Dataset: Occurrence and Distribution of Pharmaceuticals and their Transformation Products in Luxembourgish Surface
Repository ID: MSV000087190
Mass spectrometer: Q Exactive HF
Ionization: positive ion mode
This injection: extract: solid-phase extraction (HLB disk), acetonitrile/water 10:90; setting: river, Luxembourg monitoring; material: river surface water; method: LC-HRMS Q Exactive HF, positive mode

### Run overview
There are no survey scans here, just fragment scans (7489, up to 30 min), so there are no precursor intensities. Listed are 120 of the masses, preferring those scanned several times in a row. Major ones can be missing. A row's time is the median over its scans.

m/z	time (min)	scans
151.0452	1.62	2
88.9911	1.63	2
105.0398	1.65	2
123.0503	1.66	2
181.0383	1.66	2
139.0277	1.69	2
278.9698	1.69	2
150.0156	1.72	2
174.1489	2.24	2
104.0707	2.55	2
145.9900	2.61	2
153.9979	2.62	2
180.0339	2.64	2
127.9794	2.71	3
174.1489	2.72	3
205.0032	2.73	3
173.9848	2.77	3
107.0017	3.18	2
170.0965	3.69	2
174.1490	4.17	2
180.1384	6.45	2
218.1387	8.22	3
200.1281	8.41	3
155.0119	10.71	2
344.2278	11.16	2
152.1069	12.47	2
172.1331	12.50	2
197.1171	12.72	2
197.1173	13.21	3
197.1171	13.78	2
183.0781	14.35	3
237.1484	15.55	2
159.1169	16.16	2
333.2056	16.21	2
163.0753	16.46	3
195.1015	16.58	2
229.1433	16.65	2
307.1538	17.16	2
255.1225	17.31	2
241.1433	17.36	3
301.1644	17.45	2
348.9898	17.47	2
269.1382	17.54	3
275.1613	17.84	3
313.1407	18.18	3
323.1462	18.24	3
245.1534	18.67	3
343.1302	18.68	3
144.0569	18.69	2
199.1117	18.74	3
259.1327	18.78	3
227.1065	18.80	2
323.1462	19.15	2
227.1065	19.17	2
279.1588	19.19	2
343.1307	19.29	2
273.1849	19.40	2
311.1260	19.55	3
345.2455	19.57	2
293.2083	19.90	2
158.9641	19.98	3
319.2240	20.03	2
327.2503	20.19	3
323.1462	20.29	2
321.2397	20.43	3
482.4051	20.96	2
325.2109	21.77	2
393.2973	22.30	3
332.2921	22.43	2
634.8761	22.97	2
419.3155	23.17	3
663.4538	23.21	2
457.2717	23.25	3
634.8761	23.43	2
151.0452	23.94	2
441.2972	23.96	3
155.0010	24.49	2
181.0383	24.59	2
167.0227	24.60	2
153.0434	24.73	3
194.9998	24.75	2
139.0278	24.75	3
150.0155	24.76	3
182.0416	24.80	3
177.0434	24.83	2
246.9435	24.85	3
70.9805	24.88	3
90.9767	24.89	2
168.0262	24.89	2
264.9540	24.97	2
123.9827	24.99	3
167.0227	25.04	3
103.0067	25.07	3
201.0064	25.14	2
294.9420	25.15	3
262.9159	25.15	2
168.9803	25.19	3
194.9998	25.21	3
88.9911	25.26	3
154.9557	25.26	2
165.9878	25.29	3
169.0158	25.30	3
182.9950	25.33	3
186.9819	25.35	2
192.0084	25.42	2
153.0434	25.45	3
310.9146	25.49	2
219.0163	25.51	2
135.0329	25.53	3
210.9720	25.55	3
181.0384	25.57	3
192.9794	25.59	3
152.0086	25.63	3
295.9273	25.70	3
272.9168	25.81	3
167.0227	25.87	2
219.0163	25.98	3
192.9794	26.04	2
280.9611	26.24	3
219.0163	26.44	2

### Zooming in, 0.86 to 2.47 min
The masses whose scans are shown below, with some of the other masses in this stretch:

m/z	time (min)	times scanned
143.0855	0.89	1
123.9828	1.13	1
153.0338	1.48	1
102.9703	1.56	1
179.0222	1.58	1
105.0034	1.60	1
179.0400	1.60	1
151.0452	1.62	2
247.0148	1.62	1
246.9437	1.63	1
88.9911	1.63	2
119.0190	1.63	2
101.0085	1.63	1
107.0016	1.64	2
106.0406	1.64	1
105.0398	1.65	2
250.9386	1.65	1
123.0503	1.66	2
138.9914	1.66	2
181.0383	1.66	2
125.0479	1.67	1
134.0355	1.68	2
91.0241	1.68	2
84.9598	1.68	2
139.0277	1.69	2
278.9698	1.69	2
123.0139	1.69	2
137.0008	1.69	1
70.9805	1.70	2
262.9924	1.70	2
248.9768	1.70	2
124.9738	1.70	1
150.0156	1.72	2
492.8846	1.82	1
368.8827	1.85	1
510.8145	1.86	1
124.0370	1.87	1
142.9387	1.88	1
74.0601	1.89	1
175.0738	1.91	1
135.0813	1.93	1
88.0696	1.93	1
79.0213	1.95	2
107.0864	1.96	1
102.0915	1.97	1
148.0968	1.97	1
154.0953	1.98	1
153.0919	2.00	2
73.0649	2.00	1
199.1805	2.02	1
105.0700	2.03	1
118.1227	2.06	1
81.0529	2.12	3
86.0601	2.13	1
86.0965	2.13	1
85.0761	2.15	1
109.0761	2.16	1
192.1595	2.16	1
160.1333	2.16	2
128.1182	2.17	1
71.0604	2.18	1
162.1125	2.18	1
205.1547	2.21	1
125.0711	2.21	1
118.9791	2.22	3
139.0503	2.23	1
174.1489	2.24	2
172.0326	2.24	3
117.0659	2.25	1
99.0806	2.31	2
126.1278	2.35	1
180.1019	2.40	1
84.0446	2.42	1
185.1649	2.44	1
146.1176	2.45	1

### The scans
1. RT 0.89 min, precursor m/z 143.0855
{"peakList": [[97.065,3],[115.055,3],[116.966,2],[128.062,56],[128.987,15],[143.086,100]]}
Best ion formula, uncertain: C11H11+. Another ion of the same compound would help confirm this. Confidence 0.89.
Peaks:
  115.055: C9H7+ (loss of C2H4)
  128.062: C10H8+•
  143.086: precursor

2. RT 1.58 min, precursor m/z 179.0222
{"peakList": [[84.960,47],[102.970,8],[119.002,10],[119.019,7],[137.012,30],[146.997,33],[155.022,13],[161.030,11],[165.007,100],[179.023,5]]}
Likely calcium adduct ion: CaC4H11O5+. Confidence 0.91.

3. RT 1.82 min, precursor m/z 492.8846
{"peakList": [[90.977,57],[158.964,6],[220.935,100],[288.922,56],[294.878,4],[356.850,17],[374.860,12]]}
Reads as inorganic or metal-containing ion. Confidence 0.80.

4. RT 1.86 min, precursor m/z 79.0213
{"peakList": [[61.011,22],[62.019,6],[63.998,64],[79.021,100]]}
C2H6OS, seen as [M+H]+; assigned to Dimethyl sulfoxide, C[S+](C)[O-]. Confidence 0.90.
Chance of each structure for C2H6OS [M+H]+:
  Dimethyl sulfoxide, C[S+](C)[O-]: 0.90
  other: 0.10
Peaks:
  61.011: C2H5S+ (loss of H2O)
  79.021: precursor

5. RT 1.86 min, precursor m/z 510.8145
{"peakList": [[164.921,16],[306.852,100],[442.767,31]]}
Reads as inorganic or metal-containing ion. Confidence 0.80.

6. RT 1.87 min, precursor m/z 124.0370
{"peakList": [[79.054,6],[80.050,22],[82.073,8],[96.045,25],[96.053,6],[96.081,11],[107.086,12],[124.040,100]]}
Formula: undetermined. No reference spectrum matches.

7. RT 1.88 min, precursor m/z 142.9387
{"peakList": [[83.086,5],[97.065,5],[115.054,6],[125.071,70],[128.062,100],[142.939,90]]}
Formula: undetermined. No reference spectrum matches.

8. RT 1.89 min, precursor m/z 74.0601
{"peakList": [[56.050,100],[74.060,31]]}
C3H8NO+; most likely C3H7NO as [M+H]+. No structure assigned. Confidence 0.93.
Chance of each structure for C3H7NO [M+H]+:
  Aminoacetone, CC(=O)CN: 0.24
  Acetone oxime, CC(C)=NO: 0.06
  N-Methylacetamide, CNC(C)=O: 0.03
  3-Aminopropanal, NCCC=O: 0.03
  other: 0.64
Peaks:
  56.050: C3H6N+ (loss of H2O)
  74.060: precursor

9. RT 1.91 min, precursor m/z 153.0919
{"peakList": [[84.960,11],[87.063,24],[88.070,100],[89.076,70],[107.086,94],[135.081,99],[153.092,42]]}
Best ion formula, uncertain: C9H13O2+. A better scan would help confirm this.

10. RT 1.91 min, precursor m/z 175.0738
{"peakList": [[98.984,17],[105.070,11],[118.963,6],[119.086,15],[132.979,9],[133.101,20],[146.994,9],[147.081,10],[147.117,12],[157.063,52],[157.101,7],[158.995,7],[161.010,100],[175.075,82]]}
C11H11O2+; most likely C11H10O2 as [M+H]+. No structure assigned.

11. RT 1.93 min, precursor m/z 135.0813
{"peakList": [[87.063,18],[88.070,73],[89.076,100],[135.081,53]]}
Best ion formula, uncertain: C9H11O+. A better scan would help confirm this.

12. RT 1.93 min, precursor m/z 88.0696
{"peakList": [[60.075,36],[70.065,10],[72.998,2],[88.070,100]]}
Mass differences fit CO to 60.075. Formula: undetermined. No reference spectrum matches.

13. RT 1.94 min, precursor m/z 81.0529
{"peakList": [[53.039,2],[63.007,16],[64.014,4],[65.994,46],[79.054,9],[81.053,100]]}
Best ion formula, uncertain: C5H6N+. The selected precursor is its M+1 isotope peak.

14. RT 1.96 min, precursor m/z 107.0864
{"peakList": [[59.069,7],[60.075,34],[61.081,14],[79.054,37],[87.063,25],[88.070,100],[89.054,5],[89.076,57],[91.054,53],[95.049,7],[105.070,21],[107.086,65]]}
Mass differences fit H2O to 89.076, C2H4 to 79.054. Small ions: 105.070 C8H9+, 91.054 C7H7+, 79.054 C6H7+. Often a marker: 91.054 (benzyl or tropylium); isomers are possible. Formula: undetermined. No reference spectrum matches.

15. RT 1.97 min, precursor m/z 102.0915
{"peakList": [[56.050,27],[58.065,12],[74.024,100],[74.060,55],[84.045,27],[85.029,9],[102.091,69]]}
Composition C5H12NO+; not identified further.

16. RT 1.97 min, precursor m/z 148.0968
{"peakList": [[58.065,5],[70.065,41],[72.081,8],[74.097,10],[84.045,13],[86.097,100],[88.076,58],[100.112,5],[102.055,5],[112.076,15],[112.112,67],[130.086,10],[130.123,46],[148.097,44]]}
Composition C6H14NO3+; not identified further. Confidence 1.00. Class: Carboxylic acids and derivatives.
Peaks:
  58.065: C3H8N+ (loss of C3H6O3)
  70.065: C4H8N+ (loss of C2H6O3)
  72.081: C4H10N+ (loss of C2H4O3)
  74.097: C4H12N+ (loss of C2H2O3)
  84.045: C4H6NO+
  86.097: C5H12N+ (loss of CH2O3)
  88.076: C4H10NO+ (loss of C2H4O2)
  102.055: C4H8NO2+ (loss of C2H6O)
  112.076: C6H10NO+ (loss of 2 H2O)
  130.086: C6H12NO2+ (loss of H2O)
  148.097: precursor

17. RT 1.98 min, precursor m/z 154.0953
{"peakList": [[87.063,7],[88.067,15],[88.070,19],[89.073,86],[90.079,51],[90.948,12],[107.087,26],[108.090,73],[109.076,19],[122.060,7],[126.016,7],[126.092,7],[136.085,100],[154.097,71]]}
Mass differences fit H2O to 136.085, CH2O2 to 108.090, CH2O2 + H2O to 90.079. Formula: undetermined. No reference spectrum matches.

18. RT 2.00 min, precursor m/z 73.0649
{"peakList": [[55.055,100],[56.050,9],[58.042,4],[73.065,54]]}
C4H9O+; most likely C4H8O as [M+H]+. No structure assigned. Confidence 0.95. Class: Organooxygen compounds.
Chance of each structure for C4H8O [M+H]+:
  Butanone, CCC(C)=O: 0.47
  2-methylpropanal, CC(C)C=O: 0.11
  other: 0.42
Peaks:
  55.055: C4H7+ (loss of H2O)
  73.065: precursor

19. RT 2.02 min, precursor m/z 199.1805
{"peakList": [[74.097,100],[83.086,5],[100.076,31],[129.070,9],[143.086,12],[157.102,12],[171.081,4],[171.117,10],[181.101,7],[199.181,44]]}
[M+H]+ of C11H22N2O; a weak lead is 3-cyclohexyl-1,1-diethylurea, CCN(CC)C(=O)NC1CCCCC1 or something close to it. Confidence 0.50. Class: Organic carbonic acids and derivatives.
Chance of each structure for C11H22N2O [M+H]+:
  3-cyclohexyl-1,1-diethylurea, CCN(CC)C(=O)NC1CCCCC1: 0.27
  other: 0.73
Peaks:
  74.097: C4H12N+ (loss of C7H11NO)
  83.086: C6H11+ (loss of C5H12N2O)
  100.076: C5H10NO+ (loss of C6H13N)
  199.181: precursor

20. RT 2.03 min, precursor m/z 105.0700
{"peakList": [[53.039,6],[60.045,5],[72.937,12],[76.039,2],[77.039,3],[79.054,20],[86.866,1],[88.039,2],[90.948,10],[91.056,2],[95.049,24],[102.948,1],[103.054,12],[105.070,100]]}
Composition C8H9+; not identified further.

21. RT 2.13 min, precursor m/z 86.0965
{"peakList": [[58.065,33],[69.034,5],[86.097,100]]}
C5H12N+; most likely C5H11N as [M+H]+. No structure assigned. Confidence 0.92. Class: Organonitrogen compounds.
Chance of each structure for C5H11N [M+H]+:
  2-ethyl-2-methylaziridine, CCC1(C)CN1: 0.08
  N-ethylcyclopropanamine, CCNC1CC1: 0.06
  2-ethyl-3-methylaziridine, CCC1NC1C: 0.05
  other: 0.81
Peaks:
  58.065: C3H8N+ (loss of C2H4)
  86.097: precursor

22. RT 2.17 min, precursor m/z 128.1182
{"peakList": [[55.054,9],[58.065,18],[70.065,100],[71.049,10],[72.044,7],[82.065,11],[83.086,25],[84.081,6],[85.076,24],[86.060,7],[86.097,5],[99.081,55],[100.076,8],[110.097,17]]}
Composition C6H14N3+; not identified further. Confidence 0.99.
Peaks:
  55.054: C4H7+ (loss of C2H7N3)
  58.065: C3H8N+ (loss of C3H6N2)
  70.065: C4H8N+ (loss of C2H6N2)
  82.065: C5H8N+ (loss of CH6N2)
  84.081: C5H10N+ (loss of CH4N2)
  85.076: C4H9N2+ (loss of C2H5N)
  86.097: C5H12N+ (loss of CH2N2)

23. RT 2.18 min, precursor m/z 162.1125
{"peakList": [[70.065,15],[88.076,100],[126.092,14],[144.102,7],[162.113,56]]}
Composition C7H16NO3+; not identified further. Confidence 1.00. Class: Carboxylic acids and derivatives.
Peaks:
  70.065: C4H8N+ (loss of C3H8O3)
  88.076: C4H10NO+ (loss of C3H6O2)
  126.092: C7H12NO+ (loss of 2 H2O)
  144.102: C7H14NO2+ (loss of H2O)
  162.113: precursor

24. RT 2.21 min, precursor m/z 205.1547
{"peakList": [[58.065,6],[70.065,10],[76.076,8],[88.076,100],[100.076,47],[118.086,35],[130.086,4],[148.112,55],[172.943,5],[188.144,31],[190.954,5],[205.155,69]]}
C9H21N2O3+; most likely C9H20N2O3 as [M+H]+. No structure assigned. Confidence 0.97. Class: Carboxylic acids and derivatives.
Peaks:
  58.065: C3H8N+ (loss of C6H13NO3)
  70.065: C4H8N+ (loss of C5H13NO3)
  76.076: C3H10NO+ (loss of C6H11NO2)
  88.076: C4H10NO+ (loss of C5H11NO2)
  100.076: C5H10NO+ (loss of C4H11NO2)
  118.086: C5H12NO2+ (loss of C4H9NO)
  130.086: C6H12NO2+ (loss of C3H9NO)
  205.155: precursor

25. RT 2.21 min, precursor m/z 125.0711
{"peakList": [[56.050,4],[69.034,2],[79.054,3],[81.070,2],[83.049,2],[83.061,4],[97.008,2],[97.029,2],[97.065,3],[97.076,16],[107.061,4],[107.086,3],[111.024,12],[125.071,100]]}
C6H9N2O+; most likely C6H8N2O as [M+H]+. No structure assigned. Confidence 0.82.
Peaks:
  56.050: C3H6N+ (loss of C3H3NO)
  69.034: C4H5O+ (loss of C2H4N2)
  83.049: C5H7O+ (loss of CH2N2)
  83.061: C4H7N2+ (loss of C2H2O)
  97.076: C5H9N2+ (loss of CO)
  107.061: C6H7N2+ (loss of H2O)
  125.071: precursor

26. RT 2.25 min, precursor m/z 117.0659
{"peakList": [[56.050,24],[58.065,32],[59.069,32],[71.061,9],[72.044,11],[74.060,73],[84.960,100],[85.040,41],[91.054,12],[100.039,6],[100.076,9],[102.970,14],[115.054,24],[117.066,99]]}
C4H9N2O2+; most likely C4H8N2O2 as [M+H]+. No structure assigned. Confidence 0.87.
Peaks:
  56.050: C3H6N+ (loss of CH3NO2)
  58.065: C3H8N+ (loss of CHNO2)
  71.061: C3H7N2+ (loss of CH2O2)
  72.044: C3H6NO+ (loss of CH3NO)
  74.060: C3H8NO+ (loss of HNCO)
  85.040: C3H5N2O+ (loss of CH4O)
  100.039: C4H6NO2+ (loss of NH3)
  117.066: precursor

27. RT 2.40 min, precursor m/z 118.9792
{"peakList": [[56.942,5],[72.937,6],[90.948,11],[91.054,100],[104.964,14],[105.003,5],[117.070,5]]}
Mass differences fit C2H4 to 90.948. Formula: undetermined. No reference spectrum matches.

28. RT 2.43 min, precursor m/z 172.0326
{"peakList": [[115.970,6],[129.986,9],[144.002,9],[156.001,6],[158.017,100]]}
Reads as metal adduct ion. Confidence 0.56.

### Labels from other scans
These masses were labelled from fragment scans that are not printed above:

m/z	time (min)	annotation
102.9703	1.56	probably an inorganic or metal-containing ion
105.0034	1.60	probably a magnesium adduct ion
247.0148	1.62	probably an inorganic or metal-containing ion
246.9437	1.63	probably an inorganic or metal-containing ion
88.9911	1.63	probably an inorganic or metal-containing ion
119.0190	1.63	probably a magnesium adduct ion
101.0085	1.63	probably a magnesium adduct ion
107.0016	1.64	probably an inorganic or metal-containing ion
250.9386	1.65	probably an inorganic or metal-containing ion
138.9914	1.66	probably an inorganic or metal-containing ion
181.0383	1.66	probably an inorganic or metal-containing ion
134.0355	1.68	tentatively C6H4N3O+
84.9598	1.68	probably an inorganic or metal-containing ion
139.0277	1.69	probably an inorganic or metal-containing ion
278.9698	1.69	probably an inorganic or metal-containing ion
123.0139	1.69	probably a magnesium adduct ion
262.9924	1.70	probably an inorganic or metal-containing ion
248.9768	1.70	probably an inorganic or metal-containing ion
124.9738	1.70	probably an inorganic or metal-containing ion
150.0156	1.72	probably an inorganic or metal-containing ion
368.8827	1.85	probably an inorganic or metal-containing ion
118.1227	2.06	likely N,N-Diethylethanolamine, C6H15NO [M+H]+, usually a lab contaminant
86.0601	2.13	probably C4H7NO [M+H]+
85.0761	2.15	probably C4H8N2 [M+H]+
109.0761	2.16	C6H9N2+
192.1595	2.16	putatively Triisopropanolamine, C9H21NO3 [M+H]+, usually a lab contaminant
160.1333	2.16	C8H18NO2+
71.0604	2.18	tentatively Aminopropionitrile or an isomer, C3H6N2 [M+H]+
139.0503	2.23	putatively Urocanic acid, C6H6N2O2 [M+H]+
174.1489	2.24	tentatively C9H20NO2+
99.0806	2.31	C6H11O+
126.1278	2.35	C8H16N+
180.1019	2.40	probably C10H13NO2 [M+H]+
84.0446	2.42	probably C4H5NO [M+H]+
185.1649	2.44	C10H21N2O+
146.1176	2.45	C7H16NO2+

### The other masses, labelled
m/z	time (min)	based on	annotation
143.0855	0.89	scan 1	tentatively C11H11+
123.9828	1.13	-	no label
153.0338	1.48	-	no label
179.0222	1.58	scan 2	probably a calcium adduct ion
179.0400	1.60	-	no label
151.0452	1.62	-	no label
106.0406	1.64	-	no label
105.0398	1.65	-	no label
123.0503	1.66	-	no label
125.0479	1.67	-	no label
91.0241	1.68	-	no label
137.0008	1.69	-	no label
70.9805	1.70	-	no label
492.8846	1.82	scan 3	probably an inorganic or metal-containing ion
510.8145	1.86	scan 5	probably an inorganic or metal-containing ion
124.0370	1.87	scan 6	no label
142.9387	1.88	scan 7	no label
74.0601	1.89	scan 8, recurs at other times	probably C3H7NO [M+H]+ (perhaps background, or a peak's tail)
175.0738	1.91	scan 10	probably C11H10O2 [M+H]+
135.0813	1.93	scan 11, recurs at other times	tentatively C9H11O+ (perhaps background, or a peak's tail)
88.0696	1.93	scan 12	no label
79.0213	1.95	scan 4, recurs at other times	Dimethyl sulfoxide, C2H6OS [M+H]+, usually a lab contaminant (perhaps background, or a peak's tail)
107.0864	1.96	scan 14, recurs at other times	no label (perhaps background, or a peak's tail)
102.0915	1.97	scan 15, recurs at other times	probably C5H12NO+ (perhaps background, or a peak's tail)
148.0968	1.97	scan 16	C6H14NO3+
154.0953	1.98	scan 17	no label
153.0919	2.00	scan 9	tentatively C9H13O2+
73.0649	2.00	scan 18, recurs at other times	probably C4H8O [M+H]+ (perhaps background, or a peak's tail)
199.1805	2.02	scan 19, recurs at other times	tentatively 3-cyclohexyl-1,1-diethylurea or an isomer, C11H22N2O [M+H]+ (perhaps background, or a peak's tail)
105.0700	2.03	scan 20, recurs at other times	probably C8H9+ (perhaps background, or a peak's tail)
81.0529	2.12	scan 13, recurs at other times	perhaps an isotope peak of C5H6N+ (perhaps background, or a peak's tail)
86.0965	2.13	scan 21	probably C5H11N [M+H]+
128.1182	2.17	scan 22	C6H14N3+
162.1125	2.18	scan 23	C7H16NO3+
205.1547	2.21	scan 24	probably C9H20N2O3 [M+H]+
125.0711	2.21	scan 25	probably C6H8N2O [M+H]+
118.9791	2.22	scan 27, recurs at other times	no label (perhaps background, or a peak's tail)
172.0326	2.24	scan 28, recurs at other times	probably a metal adduct ion (perhaps background, or a peak's tail)
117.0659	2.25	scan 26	probably C4H8N2O2 [M+H]+